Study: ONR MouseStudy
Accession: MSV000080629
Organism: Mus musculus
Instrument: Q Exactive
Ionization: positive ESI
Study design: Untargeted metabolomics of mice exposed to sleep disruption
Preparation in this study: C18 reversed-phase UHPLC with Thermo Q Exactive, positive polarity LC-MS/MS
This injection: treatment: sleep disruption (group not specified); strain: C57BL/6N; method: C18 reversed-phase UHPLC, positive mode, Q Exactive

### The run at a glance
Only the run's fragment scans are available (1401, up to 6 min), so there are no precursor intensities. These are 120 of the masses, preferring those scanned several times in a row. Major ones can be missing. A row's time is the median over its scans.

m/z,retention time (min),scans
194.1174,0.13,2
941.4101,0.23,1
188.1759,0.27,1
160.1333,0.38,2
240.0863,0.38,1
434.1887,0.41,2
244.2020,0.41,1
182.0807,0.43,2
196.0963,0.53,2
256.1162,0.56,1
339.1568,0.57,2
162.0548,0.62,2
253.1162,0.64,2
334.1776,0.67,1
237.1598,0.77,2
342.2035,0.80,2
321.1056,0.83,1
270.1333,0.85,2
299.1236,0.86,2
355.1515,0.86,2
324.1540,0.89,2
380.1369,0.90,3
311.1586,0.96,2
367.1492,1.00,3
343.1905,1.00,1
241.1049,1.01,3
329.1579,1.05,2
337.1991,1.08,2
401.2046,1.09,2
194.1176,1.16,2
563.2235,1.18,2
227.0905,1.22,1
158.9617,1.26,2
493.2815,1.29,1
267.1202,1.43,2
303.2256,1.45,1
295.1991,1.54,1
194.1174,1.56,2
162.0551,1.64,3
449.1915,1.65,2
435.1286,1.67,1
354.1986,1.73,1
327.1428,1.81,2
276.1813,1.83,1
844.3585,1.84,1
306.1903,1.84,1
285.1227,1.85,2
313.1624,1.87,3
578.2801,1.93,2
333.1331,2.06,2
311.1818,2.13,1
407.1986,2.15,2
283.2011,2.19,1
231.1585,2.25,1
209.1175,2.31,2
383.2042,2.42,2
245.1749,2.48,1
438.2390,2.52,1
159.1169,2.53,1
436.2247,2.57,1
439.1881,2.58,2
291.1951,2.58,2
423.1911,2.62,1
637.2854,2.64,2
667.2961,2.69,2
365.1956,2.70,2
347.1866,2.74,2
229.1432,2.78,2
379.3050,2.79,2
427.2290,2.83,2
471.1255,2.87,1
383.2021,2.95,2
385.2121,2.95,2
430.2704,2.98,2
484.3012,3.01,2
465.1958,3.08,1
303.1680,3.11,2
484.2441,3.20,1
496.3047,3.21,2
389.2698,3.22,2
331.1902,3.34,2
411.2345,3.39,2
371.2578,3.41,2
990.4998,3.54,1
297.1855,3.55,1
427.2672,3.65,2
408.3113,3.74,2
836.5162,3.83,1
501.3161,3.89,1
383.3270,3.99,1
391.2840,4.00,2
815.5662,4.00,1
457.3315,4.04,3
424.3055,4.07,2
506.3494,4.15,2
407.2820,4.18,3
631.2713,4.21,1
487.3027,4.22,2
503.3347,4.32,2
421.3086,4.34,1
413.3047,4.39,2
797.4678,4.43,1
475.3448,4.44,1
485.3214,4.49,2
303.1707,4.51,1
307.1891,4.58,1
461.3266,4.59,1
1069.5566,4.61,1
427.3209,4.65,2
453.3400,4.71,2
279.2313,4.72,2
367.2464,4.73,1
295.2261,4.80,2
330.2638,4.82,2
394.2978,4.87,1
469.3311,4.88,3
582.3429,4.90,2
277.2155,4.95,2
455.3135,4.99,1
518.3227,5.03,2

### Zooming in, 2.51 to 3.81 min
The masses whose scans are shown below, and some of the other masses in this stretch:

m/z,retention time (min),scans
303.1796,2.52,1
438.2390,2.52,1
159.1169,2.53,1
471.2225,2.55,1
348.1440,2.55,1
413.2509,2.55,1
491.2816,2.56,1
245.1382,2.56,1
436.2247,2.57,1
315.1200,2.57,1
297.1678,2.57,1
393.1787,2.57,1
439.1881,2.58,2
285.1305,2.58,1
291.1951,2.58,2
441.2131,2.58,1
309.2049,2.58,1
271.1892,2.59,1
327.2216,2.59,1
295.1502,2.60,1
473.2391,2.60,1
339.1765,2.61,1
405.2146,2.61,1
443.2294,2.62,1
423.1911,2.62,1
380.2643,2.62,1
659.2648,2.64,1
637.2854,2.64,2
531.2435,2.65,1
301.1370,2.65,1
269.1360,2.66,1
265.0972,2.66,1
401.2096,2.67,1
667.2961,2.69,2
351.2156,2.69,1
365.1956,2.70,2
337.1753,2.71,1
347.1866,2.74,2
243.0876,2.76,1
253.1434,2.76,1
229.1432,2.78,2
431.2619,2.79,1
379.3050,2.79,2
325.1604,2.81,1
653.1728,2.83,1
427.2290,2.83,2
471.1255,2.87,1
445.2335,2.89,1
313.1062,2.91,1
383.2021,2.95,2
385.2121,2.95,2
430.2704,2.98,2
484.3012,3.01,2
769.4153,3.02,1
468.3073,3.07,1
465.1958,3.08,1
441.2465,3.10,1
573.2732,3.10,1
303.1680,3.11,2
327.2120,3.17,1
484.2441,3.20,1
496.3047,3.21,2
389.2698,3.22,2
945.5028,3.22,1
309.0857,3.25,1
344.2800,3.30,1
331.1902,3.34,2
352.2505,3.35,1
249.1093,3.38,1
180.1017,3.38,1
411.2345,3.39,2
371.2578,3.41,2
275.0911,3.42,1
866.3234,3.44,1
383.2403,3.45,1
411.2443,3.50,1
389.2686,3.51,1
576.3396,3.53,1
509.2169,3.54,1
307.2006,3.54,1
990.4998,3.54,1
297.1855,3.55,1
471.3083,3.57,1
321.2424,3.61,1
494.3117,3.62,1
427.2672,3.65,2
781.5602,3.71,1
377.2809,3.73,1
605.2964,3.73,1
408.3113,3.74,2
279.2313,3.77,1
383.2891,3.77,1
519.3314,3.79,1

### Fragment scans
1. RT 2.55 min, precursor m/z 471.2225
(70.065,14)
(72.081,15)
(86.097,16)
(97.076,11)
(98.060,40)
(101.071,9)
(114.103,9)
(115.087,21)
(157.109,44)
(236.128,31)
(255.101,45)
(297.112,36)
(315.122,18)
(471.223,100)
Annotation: Low-mass fragments fit 115.087 C5H11N2O+, 114.103 C5H12N3+, 101.071 C4H9N2O+, 98.060 C5H8NO+, 97.076 C5H9N2+, 86.097 C5H12N+, 72.081 C4H10N+, 70.065 C4H8N+. Possible markers: 86.097 (leucine or isoleucine immonium), 70.065 (proline immonium).

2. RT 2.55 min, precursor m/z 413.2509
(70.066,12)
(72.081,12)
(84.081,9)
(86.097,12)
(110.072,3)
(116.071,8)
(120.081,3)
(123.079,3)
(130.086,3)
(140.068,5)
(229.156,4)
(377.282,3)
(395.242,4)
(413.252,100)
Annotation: Mass differences fit H2O to 395.242. Low-mass fragments fit 130.086 C6H12NO2+, 120.081 C8H10N+, 116.071 C5H10NO2+, 86.097 C5H12N+, 84.081 C5H10N+, 72.081 C4H10N+, 70.066 C4H8N+. Possible markers: 120.081 (phenylalanine immonium), 86.097 (leucine or isoleucine immonium), 84.081 (lysine or pipecolate immonium).

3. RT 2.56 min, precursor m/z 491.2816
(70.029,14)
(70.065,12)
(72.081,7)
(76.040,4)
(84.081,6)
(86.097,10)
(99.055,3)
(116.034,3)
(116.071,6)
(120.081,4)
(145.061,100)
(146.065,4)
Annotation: Low-mass fragments fit 145.061 C5H9N2O3+, 116.071 C5H10NO2+, 86.097 C5H12N+, 84.081 C5H10N+, 72.081 C4H10N+, 70.065 C4H8N+, 70.029 C3H4NO+. Formula candidates: C20H39N6O8+ 0.14.

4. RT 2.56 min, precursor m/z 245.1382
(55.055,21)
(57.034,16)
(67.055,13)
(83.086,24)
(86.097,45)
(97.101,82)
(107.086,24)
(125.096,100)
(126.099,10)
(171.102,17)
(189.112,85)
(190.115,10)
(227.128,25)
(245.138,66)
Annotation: Mass differences fit H2O to 227.128, C6H10O5 to 83.086. Low-mass fragments fit 125.096 C8H13O+, 107.086 C8H11+, 97.101 C7H13+, 86.097 C5H12N+, 83.086 C6H11+, 67.055 C5H7+, 57.034 C3H5O+, 55.055 C4H7+. Possible markers: 86.097 (leucine or isoleucine immonium).

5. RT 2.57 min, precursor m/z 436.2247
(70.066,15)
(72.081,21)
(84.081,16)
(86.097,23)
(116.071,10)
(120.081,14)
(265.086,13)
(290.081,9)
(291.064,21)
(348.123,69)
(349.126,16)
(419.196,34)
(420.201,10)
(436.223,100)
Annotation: Likely formula C25H29N3O4 ([M+H]+, ion C25H30N3O4+). (p = 0.89).
Assigned peaks:
- 70.066 C4H8N+
- 72.081 C4H10N+
- 84.081 C5H10N+
- 86.097 C5H12N+
- 116.071 C5H10NO2+
- 120.081 C8H10N+
- 265.086 C17H13O3+
- 290.081 C18H12NO3+
- 291.064 C18H11O4+
- 348.123 C21H18NO4+
- 419.196 C25H27N2O4+
- 436.223 C25H30N3O4+ precursor
Candidates for C25H29N3O4 [M+H]+, with the chance of each:
- Cadabicine, O=C1C=Cc2ccc(O)c(c2)Oc2ccc(cc2)C=CC(=O)NCCCNCCCCN1: 0.22
- O=C1C=Cc2ccc(cc2)Oc2cc(ccc2O)C=CC(=O)NCCCNCCCCN1 (in silico): 0.06
- none of these: 0.72

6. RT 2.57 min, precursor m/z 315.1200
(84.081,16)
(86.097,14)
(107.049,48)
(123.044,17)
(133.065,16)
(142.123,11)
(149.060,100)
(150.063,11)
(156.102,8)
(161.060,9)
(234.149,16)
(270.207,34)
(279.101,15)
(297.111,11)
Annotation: Low-mass fragments fit 156.102 C8H14NO2+, 123.044 C7H7O2+, 107.049 C7H7O+, 86.097 C5H12N+, 84.081 C5H10N+. Possible markers: 84.081 (lysine or pipecolate immonium).

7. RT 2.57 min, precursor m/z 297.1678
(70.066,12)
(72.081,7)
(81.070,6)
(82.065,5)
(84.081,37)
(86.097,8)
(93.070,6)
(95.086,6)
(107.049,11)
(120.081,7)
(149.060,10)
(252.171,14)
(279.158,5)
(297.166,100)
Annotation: Likely inorganic or metal-containing ion. This scan alone may not settle the call. (p = 0.78)

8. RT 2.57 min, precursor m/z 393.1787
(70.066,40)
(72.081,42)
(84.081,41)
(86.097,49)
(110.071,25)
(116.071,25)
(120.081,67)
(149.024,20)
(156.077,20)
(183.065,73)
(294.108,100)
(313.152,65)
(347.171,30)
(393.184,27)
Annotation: Best ion formula, uncertain: C18H25N4O6+. (p = 0.78).
Assigned peaks:
- 70.066 C4H8N+
- 72.081 C4H10N+
- 84.081 C5H10N+
- 86.097 C5H12N+
- 110.071 C5H8N3+
- 116.071 C5H10NO2+
- 120.081 C8H10N+
- 149.024 C8H5O3+
- 156.077 C6H10N3O2+
- 183.065 C9H11O4+
- 294.108 C13H16N3O5+
- 313.152 C13H21N4O5+
- 347.171 C17H23N4O4+

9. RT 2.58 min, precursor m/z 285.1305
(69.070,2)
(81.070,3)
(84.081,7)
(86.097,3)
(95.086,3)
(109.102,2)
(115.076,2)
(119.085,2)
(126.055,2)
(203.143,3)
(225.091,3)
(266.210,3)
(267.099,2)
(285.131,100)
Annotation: Low-mass fragments fit 119.085 C9H11+, 115.076 C6H11O2+, 109.102 C8H13+, 95.086 C7H11+, 86.097 C5H12N+, 84.081 C5H10N+, 81.070 C6H9+, 69.070 C5H9+. Possible markers: 86.097 (leucine or isoleucine immonium), 84.081 (lysine or pipecolate immonium).

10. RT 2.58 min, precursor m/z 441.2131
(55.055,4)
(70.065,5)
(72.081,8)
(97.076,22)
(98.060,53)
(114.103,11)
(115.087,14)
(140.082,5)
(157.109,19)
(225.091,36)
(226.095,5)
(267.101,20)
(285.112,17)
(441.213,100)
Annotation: Likely formula C23H28N4O5 ([M+H]+, ion C23H29N4O5+). (p = 0.77).
Assigned peaks:
- 55.055 C4H7+
- 70.065 C4H8N+
- 72.081 C4H10N+
- 97.076 C5H9N2+
- 98.060 C5H8NO+
- 114.103 C5H12N3+
- 115.087 C5H11N2O+
- 140.082 C6H10N3O+
- 157.109 C6H13N4O+
- 225.091 C15H13O2+
- 267.101 C17H15O3+
- 285.112 C17H17O4+
- 441.213 C23H29N4O5+ precursor
Candidates for C23H28N4O5 [M+H]+, with the chance of each:
- N=C(N)NCCCCNC(=O)C1c2cc(CCC(=O)O)ccc2OC1c1ccc(O)cc1 (in silico): 0.13
- N=C(N)NCCCCNC(=O)C1C(c2ccc(O)cc2)C(C(=O)O)C1c1ccc(O)cc1 (in silico): 0.03
- none of these: 0.84

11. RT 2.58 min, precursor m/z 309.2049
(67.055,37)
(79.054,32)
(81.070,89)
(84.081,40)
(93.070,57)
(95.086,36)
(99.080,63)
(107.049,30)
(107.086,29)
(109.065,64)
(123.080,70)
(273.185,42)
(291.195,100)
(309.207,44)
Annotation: Mass differences fit H2O to 291.195, 2 H2O to 273.185. Low-mass fragments fit 109.065 C7H9O+, 107.086 C8H11+, 99.080 C6H11O+, 95.086 C7H11+, 93.070 C7H9+, 84.081 C5H10N+, 81.070 C6H9+, 79.054 C6H7+, 67.055 C5H7+. Possible markers: 84.081 (lysine or pipecolate immonium).

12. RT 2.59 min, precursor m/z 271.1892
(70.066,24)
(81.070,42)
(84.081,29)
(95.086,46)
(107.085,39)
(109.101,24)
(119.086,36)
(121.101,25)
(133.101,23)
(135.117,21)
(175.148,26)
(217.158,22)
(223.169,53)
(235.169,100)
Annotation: Mass differences fit 2 H2O to 235.169, 3 H2O to 217.158. Low-mass fragments fit 135.117 C10H15+, 109.101 C8H13+, 107.085 C8H11+, 95.086 C7H11+, 84.081 C5H10N+, 81.070 C6H9+, 70.066 C4H8N+. Possible markers: 84.081 (lysine or pipecolate immonium), 70.066 (proline immonium).

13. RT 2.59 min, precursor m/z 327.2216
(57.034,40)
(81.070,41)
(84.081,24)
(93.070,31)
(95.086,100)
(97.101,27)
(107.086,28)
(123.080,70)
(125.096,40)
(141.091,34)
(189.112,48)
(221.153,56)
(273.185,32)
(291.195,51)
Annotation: Low-mass fragments fit 125.096 C8H13O+, 123.080 C8H11O+, 107.086 C8H11+, 97.101 C7H13+, 95.086 C7H11+, 93.070 C7H9+, 84.081 C5H10N+, 81.070 C6H9+, 57.034 C3H5O+. Possible markers: 84.081 (lysine or pipecolate immonium).

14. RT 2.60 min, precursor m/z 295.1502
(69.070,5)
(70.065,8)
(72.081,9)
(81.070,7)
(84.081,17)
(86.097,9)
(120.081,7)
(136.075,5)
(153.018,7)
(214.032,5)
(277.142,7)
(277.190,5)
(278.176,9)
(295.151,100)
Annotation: Low-mass fragments fit 86.097 C5H12N+, 84.081 C5H10N+, 81.070 C6H9+, 72.081 C4H10N+, 70.065 C4H8N+, 69.070 C5H9+. Possible markers: 86.097 (leucine or isoleucine immonium), 84.081 (lysine or pipecolate immonium), 70.065 (proline immonium).

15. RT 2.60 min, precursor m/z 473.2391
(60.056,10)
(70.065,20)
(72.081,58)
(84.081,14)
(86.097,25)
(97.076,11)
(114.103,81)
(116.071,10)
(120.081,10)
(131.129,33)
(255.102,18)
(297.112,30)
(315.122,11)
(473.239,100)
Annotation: Likely formula C24H32N4O6 ([M+H]+, ion C24H33N4O6+). This scan alone may not settle the call. (p = 0.88).
Assigned peaks:
- 70.065 C4H8N+
- 72.081 C4H10N+
- 84.081 C5H10N+
- 86.097 C5H12N+
- 97.076 C5H9N2+
- 114.103 C5H12N3+
- 116.071 C5H10NO2+
- 120.081 C8H10N+
- 131.129 C5H15N4+
- 255.102 C16H15O3+
- 297.112 C18H17O4+
- 315.122 C18H19O5+
- 473.239 C24H33N4O6+ precursor

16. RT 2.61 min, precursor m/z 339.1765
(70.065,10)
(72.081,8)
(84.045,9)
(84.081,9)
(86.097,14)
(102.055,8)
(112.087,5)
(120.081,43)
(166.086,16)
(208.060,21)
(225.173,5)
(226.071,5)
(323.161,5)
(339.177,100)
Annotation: Low-mass fragments fit 120.081 C8H10N+, 102.055 C4H8NO2+, 86.097 C5H12N+, 84.081 C5H10N+, 84.045 C4H6NO+, 72.081 C4H10N+, 70.065 C4H8N+. Possible markers: 120.081 (phenylalanine immonium), 86.097 (leucine or isoleucine immonium), 84.081 (lysine or pipecolate immonium).

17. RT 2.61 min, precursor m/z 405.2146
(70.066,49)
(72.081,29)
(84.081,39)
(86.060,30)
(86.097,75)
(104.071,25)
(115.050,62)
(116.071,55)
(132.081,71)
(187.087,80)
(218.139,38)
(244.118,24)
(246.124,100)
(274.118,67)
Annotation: Likely formula C20H28N4O5 ([M+H]+, ion C20H29N4O5+). (p = 0.95). Class: Carboxylic acids and derivatives.
Assigned peaks:
- 70.066 C4H8N+
- 72.081 C4H10N+
- 84.081 C5H10N+
- 86.060 C4H8NO+
- 86.097 C5H12N+
- 104.071 C4H10NO2+
- 115.050 C4H7N2O2+
- 116.071 C5H10NO2+
- 132.081 C9H10N+
- 187.087 C11H11N2O+
- 218.139 C10H20NO4+
- 244.118 C11H18NO5+
- 246.124 C13H16N3O2+
- 274.118 C14H16N3O3+
Candidates for C20H28N4O5 [M+H]+, with the chance of each:
- CCC(C)C(NC(=O)C(Cc1c[nH]c2ccccc12)NC(=O)C(N)CO)C(=O)O: 0.22
- CC(C)CC(NC(=O)C(Cc1c[nH]c2ccccc12)NC(=O)C(N)CO)C(=O)O: 0.09
- none of these: 0.69

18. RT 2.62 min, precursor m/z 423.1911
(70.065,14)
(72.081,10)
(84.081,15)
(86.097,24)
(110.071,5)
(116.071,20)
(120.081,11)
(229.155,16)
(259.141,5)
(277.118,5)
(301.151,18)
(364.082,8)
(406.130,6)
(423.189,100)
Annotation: Low-mass fragments fit 120.081 C8H10N+, 116.071 C5H10NO2+, 86.097 C5H12N+, 84.081 C5H10N+, 72.081 C4H10N+, 70.065 C4H8N+. Possible markers: 120.081 (phenylalanine immonium), 86.097 (leucine or isoleucine immonium), 84.081 (lysine or pipecolate immonium).

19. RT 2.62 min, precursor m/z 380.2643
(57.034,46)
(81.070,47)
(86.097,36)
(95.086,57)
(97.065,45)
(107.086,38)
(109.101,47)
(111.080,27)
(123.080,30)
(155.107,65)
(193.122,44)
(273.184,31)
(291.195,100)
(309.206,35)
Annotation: Best ion formula, uncertain: C18H38NO7+. (p = 0.78).
Assigned peaks:
- 57.034 C3H5O+
- 81.070 C6H9+
- 95.086 C7H11+
- 97.065 C6H9O+
- 107.086 C8H11+
- 109.101 C8H13+
- 111.080 C7H11O+
- 123.080 C8H11O+
- 155.107 C9H15O2+
- 193.122 C12H17O2+
- 291.195 C18H27O3+
- 309.206 C18H29O4+

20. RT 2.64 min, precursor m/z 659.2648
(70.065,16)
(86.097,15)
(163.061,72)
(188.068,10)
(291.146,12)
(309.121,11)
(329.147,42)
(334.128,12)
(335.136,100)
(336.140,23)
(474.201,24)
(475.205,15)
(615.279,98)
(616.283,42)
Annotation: Low-mass fragments fit 86.097 C5H12N+, 70.065 C4H8N+. Possible markers: 86.097 (leucine or isoleucine immonium), 70.065 (proline immonium). Formula candidates: C29H43N2O15+ 0.08.

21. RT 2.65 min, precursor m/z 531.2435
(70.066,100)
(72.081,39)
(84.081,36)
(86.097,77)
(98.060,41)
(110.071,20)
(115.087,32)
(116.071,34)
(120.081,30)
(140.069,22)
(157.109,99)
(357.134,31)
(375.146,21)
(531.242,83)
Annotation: Best ion formula, uncertain: C26H35N4O8+. (p = 0.50).
Assigned peaks:
- 70.066 C4H8N+
- 72.081 C4H10N+
- 84.081 C5H10N+
- 86.097 C5H12N+
- 98.060 C5H8NO+
- 110.071 C5H8N3+
- 115.087 C5H11N2O+
- 116.071 C5H10NO2+
- 120.081 C8H10N+
- 140.069 C5H8N4O+•
- 157.109 C6H13N4O+
- 357.134 C20H21O6+
- 531.242 C26H35N4O8+ precursor

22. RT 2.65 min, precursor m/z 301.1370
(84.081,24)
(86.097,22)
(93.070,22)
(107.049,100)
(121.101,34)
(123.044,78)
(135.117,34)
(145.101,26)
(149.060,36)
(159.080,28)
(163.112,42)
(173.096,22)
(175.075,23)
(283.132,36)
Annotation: Low-mass fragments fit 145.101 C11H13+, 135.117 C10H15+, 107.049 C7H7O+, 93.070 C7H9+, 86.097 C5H12N+, 84.081 C5H10N+. Possible markers: 86.097 (leucine or isoleucine immonium), 84.081 (lysine or pipecolate immonium).

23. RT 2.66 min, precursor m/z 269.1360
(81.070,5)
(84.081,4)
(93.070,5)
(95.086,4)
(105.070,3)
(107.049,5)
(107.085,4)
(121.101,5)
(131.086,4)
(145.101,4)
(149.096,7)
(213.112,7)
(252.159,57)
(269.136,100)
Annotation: Low-mass fragments fit 145.101 C11H13+, 131.086 C10H11+, 107.085 C8H11+, 105.070 C8H9+, 95.086 C7H11+, 93.070 C7H9+, 84.081 C5H10N+, 81.070 C6H9+.

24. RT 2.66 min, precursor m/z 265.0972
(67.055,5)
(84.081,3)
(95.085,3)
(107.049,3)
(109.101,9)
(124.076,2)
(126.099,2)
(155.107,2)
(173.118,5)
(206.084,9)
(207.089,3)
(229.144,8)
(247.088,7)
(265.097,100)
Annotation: Best ion formula, uncertain: C16H13N2O2+.

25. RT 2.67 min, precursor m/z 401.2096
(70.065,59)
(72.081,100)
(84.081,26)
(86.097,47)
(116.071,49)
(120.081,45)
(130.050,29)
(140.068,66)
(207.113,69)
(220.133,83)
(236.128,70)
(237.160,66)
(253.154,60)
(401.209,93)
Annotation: Likely formula C22H28N2O5 ([M+H]+, ion C22H29N2O5+). (p = 0.77).
Assigned peaks:
- 70.065 C4H8N+
- 72.081 C4H10N+
- 84.081 C5H10N+
- 86.097 C5H12N+
- 116.071 C5H10NO2+
- 120.081 C8H10N+
- 130.050 C5H8NO3+
- 207.113 C11H15N2O2+
- 220.133 C13H18NO2+
- 236.128 C13H18NO3+
- 237.160 C13H21N2O2+
- 253.154 C13H21N2O3+
- 401.209 C22H29N2O5+ precursor
Candidates for C22H28N2O5 [M+H]+, with the chance of each:
- O=C(CCc1ccc(O)cc1)NCCCCNC(=O)CCc1ccc(O)c(O)c1 (in silico): 0.09
- O=C(CCc1cccc(O)c1)NCCCCNC(=O)CCc1ccc(O)c(O)c1 (in silico): 0.03
- none of these: 0.88

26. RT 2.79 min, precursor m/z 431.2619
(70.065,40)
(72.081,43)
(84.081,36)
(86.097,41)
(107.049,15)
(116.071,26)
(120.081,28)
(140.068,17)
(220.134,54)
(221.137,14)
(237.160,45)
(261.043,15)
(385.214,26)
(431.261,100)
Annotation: Low-mass fragments fit 120.081 C8H10N+, 116.071 C5H10NO2+, 86.097 C5H12N+, 84.081 C5H10N+, 72.081 C4H10N+, 70.065 C4H8N+. Possible markers: 120.081 (phenylalanine immonium), 86.097 (leucine or isoleucine immonium), 84.081 (lysine or pipecolate immonium).

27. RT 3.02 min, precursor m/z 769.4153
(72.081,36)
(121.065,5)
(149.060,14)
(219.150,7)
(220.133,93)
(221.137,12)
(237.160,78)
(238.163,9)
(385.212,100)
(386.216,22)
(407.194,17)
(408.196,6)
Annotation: Best ion formula, uncertain: C44H57N4O8+. (p = 0.80).
Assigned peaks:
- 72.081 C4H10N+
- 121.065 C8H9O+
- 149.060 C9H9O2+
- 219.150 C13H19N2O+
- 220.133 C13H18NO2+
- 237.160 C13H21N2O2+
- 385.212 C22H29N2O4+

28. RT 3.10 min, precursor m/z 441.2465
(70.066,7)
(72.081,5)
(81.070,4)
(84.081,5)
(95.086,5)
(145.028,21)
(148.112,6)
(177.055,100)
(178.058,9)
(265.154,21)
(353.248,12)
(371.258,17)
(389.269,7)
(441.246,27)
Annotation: Low-mass fragments fit 148.112 C10H14N+, 95.086 C7H11+, 70.066 C4H8N+.

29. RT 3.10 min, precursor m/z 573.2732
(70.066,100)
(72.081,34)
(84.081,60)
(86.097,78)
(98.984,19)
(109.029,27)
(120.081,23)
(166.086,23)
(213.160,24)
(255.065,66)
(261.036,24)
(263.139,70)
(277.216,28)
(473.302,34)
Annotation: Low-mass fragments fit 120.081 C8H10N+, 109.029 C6H5O2+, 86.097 C5H12N+, 84.081 C5H10N+, 72.081 C4H10N+, 70.066 C4H8N+. Possible markers: 120.081 (phenylalanine immonium), 84.081 (lysine or pipecolate immonium), 70.066 (proline immonium).

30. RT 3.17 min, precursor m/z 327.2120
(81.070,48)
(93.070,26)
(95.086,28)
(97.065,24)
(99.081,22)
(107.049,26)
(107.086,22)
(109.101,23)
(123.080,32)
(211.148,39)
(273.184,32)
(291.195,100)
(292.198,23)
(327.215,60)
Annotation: Low-mass fragments fit 123.080 C8H11O+, 109.101 C8H13+, 107.086 C8H11+, 107.049 C7H7O+, 99.081 C6H11O+, 95.086 C7H11+, 93.070 C7H9+, 81.070 C6H9+.

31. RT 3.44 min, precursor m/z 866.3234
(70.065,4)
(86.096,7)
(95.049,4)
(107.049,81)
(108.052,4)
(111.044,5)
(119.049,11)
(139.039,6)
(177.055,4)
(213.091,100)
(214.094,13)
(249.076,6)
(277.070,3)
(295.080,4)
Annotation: Best ion formula, uncertain: C44H52NO17+. (p = 0.74).
Assigned peaks:
- 107.049 C7H7O+
- 111.044 C6H7O2+
- 119.049 C8H7O+
- 139.039 C7H7O3+
- 177.055 C10H9O3+
- 213.091 C14H13O2+
- 249.076 C13H13O5+
- 295.080 C14H15O7+

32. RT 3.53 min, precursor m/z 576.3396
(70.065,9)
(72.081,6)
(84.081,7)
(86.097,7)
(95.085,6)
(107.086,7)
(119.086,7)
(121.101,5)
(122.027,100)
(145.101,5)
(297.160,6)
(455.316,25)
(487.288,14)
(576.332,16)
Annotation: Best ion formula, uncertain: C29H46N5O7+. The call may need more than this one scan. Much of the strong signal is not assigned to this ion.

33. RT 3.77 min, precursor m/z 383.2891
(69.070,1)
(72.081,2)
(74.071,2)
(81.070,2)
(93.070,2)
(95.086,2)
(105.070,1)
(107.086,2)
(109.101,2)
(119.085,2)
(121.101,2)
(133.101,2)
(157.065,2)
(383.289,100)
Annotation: Best ion formula, uncertain: C21H39N2O4+. (p = 0.53).
Assigned peaks:
- 69.070 C5H9+
- 72.081 C4H10N+
- 81.070 C6H9+
- 93.070 C7H9+
- 95.086 C7H11+
- 105.070 C8H9+
- 107.086 C8H11+
- 109.101 C8H13+
- 119.085 C9H11+
- 157.065 C11H9O+
- 383.289 C21H39N2O4+ precursor

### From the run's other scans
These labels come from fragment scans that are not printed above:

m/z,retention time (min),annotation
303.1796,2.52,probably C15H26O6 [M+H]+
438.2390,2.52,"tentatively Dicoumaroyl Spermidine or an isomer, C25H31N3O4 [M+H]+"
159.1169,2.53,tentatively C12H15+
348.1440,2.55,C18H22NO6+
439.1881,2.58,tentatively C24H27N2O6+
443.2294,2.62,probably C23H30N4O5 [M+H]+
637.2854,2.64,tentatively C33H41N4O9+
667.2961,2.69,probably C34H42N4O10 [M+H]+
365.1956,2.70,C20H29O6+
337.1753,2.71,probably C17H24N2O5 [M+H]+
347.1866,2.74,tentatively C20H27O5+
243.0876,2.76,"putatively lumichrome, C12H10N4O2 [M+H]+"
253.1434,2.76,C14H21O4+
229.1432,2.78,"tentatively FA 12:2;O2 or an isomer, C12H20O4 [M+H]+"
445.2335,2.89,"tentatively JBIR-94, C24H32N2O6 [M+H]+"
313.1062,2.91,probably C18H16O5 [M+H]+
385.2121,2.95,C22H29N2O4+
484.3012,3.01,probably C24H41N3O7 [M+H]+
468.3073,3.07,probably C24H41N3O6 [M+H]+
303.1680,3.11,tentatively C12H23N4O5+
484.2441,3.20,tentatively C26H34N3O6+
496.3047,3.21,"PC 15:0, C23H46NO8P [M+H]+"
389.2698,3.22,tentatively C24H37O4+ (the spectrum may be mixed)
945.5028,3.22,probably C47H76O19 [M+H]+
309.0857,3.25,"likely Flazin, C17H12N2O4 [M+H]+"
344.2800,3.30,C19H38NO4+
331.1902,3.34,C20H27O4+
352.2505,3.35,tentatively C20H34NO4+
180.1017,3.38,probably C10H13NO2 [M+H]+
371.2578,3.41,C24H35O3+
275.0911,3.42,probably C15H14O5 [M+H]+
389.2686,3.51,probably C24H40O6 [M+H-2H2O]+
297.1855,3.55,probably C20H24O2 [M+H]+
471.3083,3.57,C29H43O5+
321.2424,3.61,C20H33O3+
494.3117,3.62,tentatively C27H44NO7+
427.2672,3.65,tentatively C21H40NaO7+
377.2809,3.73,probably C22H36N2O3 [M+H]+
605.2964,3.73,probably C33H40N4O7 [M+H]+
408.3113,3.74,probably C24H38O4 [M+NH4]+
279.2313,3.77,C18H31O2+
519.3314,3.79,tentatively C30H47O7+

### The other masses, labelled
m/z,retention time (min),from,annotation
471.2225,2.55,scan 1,unknown
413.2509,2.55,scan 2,unknown
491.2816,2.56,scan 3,unknown
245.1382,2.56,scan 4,unknown
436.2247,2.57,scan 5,probably C25H29N3O4 [M+H]+
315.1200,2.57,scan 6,unknown
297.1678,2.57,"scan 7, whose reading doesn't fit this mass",unknown
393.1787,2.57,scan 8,tentatively C18H25N4O6+
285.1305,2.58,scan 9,unknown
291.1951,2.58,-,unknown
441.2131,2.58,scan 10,probably C23H28N4O5 [M+H]+
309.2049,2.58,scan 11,unknown
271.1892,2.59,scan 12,unknown
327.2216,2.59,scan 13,unknown
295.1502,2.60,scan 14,unknown
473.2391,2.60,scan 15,probably C24H32N4O6 [M+H]+
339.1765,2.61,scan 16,unknown
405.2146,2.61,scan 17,probably C20H28N4O5 [M+H]+
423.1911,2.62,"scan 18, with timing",probably [M+Na]+ of the molecule that gives 401.2096 (C22H28N2O5)
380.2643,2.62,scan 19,tentatively C18H38NO7+
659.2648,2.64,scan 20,unknown
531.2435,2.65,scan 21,tentatively C26H35N4O8+
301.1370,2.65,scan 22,unknown
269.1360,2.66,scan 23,unknown
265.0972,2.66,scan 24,tentatively C16H13N2O2+
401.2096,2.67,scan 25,probably C22H28N2O5 [M+H]+
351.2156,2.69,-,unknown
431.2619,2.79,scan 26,unknown
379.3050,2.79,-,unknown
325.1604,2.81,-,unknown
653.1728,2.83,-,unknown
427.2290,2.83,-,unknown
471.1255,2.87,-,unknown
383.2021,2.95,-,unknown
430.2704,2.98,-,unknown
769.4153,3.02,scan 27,tentatively C44H57N4O8+
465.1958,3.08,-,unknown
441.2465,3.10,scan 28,unknown
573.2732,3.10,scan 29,unknown
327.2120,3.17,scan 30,unknown
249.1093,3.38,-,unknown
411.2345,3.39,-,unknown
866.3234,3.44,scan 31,tentatively C44H52NO17+
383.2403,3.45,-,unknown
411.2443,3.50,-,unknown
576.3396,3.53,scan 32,tentatively C29H46N5O7+ (the spectrum may be mixed)
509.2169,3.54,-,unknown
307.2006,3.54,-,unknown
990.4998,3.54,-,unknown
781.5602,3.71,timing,probably [2M+H]+ of the molecule that gives 408.3113 (C24H38O4)
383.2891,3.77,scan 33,tentatively C21H39N2O4+

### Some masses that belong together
- At 2.67 min, 2 masses probably come from one molecule, C22H28N2O5: 401.2096 [M+H]+ and 423.1911 [M+Na]+.
- At 3.74 min, 2 masses probably come from one molecule, C24H38O4: 408.3113 [M+NH4]+ and 781.5602 [2M+H]+.